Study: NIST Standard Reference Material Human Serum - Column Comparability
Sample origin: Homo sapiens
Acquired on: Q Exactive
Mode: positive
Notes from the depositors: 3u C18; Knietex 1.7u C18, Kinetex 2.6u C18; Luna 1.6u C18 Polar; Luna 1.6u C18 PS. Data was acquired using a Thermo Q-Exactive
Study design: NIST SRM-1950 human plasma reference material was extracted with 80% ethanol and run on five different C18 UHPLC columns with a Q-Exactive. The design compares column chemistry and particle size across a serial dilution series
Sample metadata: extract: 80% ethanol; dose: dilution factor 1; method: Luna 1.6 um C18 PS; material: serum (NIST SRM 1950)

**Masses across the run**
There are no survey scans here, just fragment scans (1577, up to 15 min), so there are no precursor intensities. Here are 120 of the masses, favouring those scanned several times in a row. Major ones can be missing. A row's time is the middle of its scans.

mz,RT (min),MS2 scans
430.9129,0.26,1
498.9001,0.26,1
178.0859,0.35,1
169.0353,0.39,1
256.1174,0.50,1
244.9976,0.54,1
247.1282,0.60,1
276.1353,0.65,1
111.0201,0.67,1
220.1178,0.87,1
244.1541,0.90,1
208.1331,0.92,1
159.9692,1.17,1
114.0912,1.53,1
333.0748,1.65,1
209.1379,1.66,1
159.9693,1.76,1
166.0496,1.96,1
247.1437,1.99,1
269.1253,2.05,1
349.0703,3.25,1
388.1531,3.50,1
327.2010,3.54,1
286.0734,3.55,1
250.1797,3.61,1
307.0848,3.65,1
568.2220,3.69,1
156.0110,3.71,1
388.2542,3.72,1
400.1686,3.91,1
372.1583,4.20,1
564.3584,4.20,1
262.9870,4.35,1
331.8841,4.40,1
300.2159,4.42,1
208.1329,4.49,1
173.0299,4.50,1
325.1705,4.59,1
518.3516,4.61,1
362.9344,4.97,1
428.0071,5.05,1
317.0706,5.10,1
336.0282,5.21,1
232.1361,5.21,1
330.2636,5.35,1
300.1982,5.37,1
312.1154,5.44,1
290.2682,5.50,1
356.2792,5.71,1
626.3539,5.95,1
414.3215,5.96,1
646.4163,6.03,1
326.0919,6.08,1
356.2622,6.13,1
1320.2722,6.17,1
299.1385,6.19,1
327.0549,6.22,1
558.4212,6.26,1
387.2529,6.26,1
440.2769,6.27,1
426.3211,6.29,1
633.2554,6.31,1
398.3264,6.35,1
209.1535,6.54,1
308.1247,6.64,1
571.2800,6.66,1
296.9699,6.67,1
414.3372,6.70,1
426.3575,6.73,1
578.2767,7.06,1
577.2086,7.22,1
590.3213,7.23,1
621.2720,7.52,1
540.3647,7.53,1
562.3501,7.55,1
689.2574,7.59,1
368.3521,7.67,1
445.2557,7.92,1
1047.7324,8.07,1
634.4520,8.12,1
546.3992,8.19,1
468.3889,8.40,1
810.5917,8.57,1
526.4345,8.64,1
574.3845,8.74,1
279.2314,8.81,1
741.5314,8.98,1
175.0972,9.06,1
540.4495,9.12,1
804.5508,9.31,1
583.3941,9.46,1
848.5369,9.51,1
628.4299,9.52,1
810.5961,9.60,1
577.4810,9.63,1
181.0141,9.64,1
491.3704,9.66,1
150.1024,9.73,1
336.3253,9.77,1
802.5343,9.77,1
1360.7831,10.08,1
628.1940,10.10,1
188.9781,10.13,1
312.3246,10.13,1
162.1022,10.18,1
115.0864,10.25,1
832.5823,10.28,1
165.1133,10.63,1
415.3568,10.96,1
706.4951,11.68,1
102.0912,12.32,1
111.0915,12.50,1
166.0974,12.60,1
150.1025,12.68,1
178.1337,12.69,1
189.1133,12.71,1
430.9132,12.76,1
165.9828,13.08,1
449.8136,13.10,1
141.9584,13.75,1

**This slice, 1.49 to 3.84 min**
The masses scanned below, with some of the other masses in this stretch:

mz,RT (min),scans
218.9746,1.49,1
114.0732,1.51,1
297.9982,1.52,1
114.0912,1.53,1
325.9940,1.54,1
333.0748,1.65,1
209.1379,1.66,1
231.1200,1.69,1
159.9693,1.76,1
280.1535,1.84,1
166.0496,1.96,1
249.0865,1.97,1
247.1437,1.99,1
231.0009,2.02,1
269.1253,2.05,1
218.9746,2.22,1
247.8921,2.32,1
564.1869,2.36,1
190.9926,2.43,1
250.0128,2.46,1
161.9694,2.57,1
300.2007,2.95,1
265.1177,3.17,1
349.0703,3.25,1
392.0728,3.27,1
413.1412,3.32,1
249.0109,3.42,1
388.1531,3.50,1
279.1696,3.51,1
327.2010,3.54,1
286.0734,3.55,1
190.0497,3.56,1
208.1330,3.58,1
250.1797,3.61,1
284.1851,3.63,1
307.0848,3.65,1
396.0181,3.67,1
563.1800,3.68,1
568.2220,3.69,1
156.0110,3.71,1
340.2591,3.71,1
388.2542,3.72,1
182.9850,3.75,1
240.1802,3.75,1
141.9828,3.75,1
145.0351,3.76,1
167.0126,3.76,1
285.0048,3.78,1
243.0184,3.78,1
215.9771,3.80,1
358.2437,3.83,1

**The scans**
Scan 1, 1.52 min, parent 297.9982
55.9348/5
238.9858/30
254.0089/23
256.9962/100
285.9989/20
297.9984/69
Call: Mass differences fit CO2 to 254.0089. Formula candidates: C6H10N3O7P2+, score 0.62; C9H9NNaO7S+, score 0.17. Top candidate: [M+H]+ of C6H9N3O7P2.

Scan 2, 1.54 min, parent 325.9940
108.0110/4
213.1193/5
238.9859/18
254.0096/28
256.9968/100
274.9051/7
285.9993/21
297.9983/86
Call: Mass differences fit CO to 297.9983. Formula candidates: C10H9NNaO8S+, score 0.08.

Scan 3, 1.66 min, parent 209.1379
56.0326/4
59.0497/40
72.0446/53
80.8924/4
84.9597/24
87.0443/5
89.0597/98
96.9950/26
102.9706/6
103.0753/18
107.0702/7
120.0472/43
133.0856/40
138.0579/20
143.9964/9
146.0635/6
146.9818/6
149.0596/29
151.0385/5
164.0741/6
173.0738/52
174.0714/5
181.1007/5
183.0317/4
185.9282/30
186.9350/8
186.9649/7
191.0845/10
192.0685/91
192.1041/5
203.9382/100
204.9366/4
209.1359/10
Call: Ion formula C9H21O5+; adduct and structure open. Some main peaks are unassigned, so the spectrum may be mixed.

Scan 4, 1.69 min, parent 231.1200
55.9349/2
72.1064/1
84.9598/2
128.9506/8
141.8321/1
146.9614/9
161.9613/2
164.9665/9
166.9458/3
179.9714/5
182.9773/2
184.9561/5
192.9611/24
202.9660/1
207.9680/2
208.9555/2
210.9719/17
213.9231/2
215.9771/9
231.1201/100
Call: Ion formula C9H20NaO5+; adduct and structure open. Another ion of the same compound would help confirm this.

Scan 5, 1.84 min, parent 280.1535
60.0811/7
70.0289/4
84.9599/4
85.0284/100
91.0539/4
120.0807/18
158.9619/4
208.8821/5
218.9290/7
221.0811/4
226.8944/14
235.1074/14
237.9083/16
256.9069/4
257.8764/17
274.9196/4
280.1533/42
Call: Ion formula C15H22NO4+; adduct and structure open.
Annotated peaks:
  280.1533 precursor
  221.0811 C12H13O4+ (loss of C3H9N)
  120.0807 C8H10N+
  91.0539 C7H7+
  85.0284 C4H5O2+
  70.0289 C3H4NO+
  60.0811 C3H10N+

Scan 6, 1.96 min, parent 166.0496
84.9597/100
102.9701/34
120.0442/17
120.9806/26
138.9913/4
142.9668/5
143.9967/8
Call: Probably not a sample metabolite as such: calcium adduct ion, CaC2H12N3O3+.

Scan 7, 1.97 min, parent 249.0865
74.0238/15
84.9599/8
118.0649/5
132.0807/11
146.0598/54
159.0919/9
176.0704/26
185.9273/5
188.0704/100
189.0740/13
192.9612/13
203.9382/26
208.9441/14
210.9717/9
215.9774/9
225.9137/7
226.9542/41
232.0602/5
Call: C12H13N2O4+; most likely C12H12N2O4 as [M+H]+. No structure assigned.
Structure candidates for C12H12N2O4 [M+H]+, most likely first:
  2-(carboxyamino)-3-(1H-indol-3-yl)propanoic acid, O=C(O)NC(Cc1c[nH]c2ccccc12)C(=O)O: 0.38
  3-(2-amino-2-carboxyethyl)indole-1-carboxylic acid, NC(Cc1cn(C(=O)O)c2ccccc12)C(=O)O: 0.35
  none of these: 0.27
Annotated peaks:
  232.0602 C12H10NO4+ (loss of NH3)
  188.0704 C11H10NO2+ (loss of CH3NO2)
  176.0704 C10H10NO2+ (loss of C2H3NO2)
  159.0919 C10H11N2+ (loss of C2H2O4)
  146.0598 C9H8NO+
  132.0807 C9H10N+
  118.0649 C8H8N+
  74.0238 C2H4NO2+

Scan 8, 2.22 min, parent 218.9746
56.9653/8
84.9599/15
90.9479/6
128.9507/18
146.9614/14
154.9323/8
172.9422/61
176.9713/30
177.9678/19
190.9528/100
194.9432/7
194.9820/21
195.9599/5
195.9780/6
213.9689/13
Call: Reads as inorganic or metal-containing ion.

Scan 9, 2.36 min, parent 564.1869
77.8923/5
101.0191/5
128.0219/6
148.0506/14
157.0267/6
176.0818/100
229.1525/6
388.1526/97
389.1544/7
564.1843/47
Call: C25H31ClN5O8+; most likely C25H30ClN5O8 as [M+H]+. No structure assigned.
Structure candidates for C25H30ClN5O8 [M+H]+, most likely first:
  O=C(O)C1OC(Oc2ccc(N3CCN(CCCn4nc5ccccn5c4=O)CC3)cc2Cl)C(O)C(O)C1O (in silico): 0.21
  none of these: 0.79
Annotated peaks:
  564.1843 precursor
  388.1526 C19H23ClN5O2+
  176.0818 C9H10N3O+
  148.0506 C7H6N3O+

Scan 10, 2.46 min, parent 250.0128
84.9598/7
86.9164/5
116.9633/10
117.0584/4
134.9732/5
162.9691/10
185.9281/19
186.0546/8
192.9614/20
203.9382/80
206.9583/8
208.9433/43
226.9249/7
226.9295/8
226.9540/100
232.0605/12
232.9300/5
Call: Reads as inorganic or metal-containing ion.

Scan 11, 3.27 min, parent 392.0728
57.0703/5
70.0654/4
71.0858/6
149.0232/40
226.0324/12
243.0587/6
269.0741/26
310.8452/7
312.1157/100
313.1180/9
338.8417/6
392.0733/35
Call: C17H18N3O4S2+; most likely C17H17N3O4S2 as [M+H]+. No structure assigned.
Structure candidates for C17H17N3O4S2 [M+H]+, most likely first:
  O=S(=O)(O)Oc1ccc2c(c1)Sc1ccccc1C(N1CCNCC1)=N2 (in silico): 0.18
  none of these: 0.82
Annotated peaks:
  392.0733 precursor
  312.1157 C17H18N3OS+ (loss of SO3)
  269.0741 C15H13N2OS+
  243.0587 C13H11N2OS+
  149.0232 C8H5O3+
  71.0858 C5H11+
  70.0654 C4H8N+
  57.0703 C4H9+

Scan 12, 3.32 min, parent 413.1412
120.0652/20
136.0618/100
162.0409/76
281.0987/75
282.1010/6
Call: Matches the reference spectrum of N6-Threonylcarbamoyladenosine. Formula C15H20N6O8, ion [M+H]+, structure CC(O)C(NC(=O)Nc1ncnc2c1ncn2C1OC(CO)C(O)C1O)C(=O)O.
Annotated peaks:
  281.0987 C10H13N6O4+ (piece *n1cnc2c(NC(=O)NC(C(=O)O)C(C)O)ncnc21)
  162.0409 C6H4N5O+
  136.0618 C5H6N5+ protonated adenine
  120.0652 C4H10NO3+ (piece *NC(C(=O)O)C(C)O)

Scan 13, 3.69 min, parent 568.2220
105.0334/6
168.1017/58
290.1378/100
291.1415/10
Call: No confident match or formula.

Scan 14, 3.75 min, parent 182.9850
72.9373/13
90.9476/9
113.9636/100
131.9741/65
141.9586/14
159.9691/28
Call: Reads as inorganic or metal-containing ion.

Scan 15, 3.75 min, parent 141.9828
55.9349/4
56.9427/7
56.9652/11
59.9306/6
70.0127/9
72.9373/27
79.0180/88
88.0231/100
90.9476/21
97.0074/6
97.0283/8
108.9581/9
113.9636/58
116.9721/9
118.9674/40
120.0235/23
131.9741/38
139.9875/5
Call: Fragments with one fitting formula: 79.0180 C5H3O+.

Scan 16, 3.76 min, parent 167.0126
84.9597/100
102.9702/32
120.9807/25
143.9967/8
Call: Reads as inorganic or metal-containing ion.

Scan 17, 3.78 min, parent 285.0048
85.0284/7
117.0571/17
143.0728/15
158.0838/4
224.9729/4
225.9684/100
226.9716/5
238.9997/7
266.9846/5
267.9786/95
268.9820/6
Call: Mass differences fit NH3 to 267.9786. Fragments with one fitting formula: 85.0284 C4H5O2+. Formula candidates: C5H10N4O6PS+, score 0.09.

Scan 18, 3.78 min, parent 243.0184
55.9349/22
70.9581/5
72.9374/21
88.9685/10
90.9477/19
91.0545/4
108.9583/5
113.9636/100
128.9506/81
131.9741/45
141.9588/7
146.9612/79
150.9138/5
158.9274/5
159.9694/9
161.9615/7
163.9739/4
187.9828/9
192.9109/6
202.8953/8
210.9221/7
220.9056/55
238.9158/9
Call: Reads as inorganic or metal-containing ion.

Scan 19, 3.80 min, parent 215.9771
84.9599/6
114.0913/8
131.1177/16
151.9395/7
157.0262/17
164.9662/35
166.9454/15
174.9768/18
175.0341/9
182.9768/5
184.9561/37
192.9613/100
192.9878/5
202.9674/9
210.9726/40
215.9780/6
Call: Reads as inorganic or metal-containing ion.

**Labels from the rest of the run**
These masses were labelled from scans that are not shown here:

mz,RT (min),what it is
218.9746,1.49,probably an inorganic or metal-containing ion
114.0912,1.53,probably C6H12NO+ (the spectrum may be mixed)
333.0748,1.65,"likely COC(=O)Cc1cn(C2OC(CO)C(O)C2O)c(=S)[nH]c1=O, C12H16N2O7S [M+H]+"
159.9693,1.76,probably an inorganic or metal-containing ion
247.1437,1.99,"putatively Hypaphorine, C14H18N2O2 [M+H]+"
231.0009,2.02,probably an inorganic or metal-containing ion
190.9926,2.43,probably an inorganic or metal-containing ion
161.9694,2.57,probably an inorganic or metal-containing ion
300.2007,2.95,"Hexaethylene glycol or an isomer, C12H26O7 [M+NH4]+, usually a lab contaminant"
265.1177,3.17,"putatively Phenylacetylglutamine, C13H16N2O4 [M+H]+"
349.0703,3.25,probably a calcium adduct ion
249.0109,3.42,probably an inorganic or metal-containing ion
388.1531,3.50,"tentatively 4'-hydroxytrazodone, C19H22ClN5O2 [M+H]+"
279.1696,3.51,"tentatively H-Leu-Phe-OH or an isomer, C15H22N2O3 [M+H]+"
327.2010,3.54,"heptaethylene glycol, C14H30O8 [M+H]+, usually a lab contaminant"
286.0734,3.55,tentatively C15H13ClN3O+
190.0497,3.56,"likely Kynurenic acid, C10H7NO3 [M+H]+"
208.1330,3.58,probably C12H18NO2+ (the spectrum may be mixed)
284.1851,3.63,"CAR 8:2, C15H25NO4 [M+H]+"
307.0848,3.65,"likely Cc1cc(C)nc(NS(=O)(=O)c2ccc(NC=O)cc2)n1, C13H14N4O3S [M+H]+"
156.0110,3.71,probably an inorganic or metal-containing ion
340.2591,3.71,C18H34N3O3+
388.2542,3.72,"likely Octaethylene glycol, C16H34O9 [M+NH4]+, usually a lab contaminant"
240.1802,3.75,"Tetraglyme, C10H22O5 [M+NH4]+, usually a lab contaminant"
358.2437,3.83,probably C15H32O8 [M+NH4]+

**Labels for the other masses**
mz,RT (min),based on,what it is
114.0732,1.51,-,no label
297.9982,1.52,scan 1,no label
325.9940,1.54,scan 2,no label
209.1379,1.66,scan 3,probably C9H21O5+ (the spectrum may be mixed)
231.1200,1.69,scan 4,probably C9H20NaO5+
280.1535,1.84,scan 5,C15H22NO4+
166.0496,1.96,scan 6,probably a calcium adduct ion
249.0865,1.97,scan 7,probably C12H12N2O4 [M+H]+
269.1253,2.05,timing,probably [M+Na]+ of the molecule that gives 247.1437 (putatively Hypaphorine)
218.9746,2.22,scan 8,probably an inorganic or metal-containing ion
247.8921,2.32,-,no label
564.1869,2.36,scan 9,probably C25H30ClN5O8 [M+H]+
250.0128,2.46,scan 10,probably an inorganic or metal-containing ion
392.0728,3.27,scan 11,probably C17H17N3O4S2 [M+H]+
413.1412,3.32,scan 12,"putatively N6-Threonylcarbamoyladenosine, C15H20N6O8 [M+H]+"
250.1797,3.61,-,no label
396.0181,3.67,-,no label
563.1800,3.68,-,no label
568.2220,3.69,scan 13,no label
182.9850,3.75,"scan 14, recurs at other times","probably an inorganic or metal-containing ion (perhaps background, or a peak's tail)"
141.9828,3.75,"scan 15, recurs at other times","no label (perhaps background, or a peak's tail)"
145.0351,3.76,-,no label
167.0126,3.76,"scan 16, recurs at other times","probably an inorganic or metal-containing ion (perhaps background, or a peak's tail)"
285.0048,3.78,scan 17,no label
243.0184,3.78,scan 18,probably an inorganic or metal-containing ion
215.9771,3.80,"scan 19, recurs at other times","probably an inorganic or metal-containing ion (perhaps background, or a peak's tail)"

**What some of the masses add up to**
- At 1.99 min, 2 masses probably come from one molecule, putatively Hypaphorine (C14H18N2O2): 247.1437 [M+H]+ and 269.1253 [M+Na]+.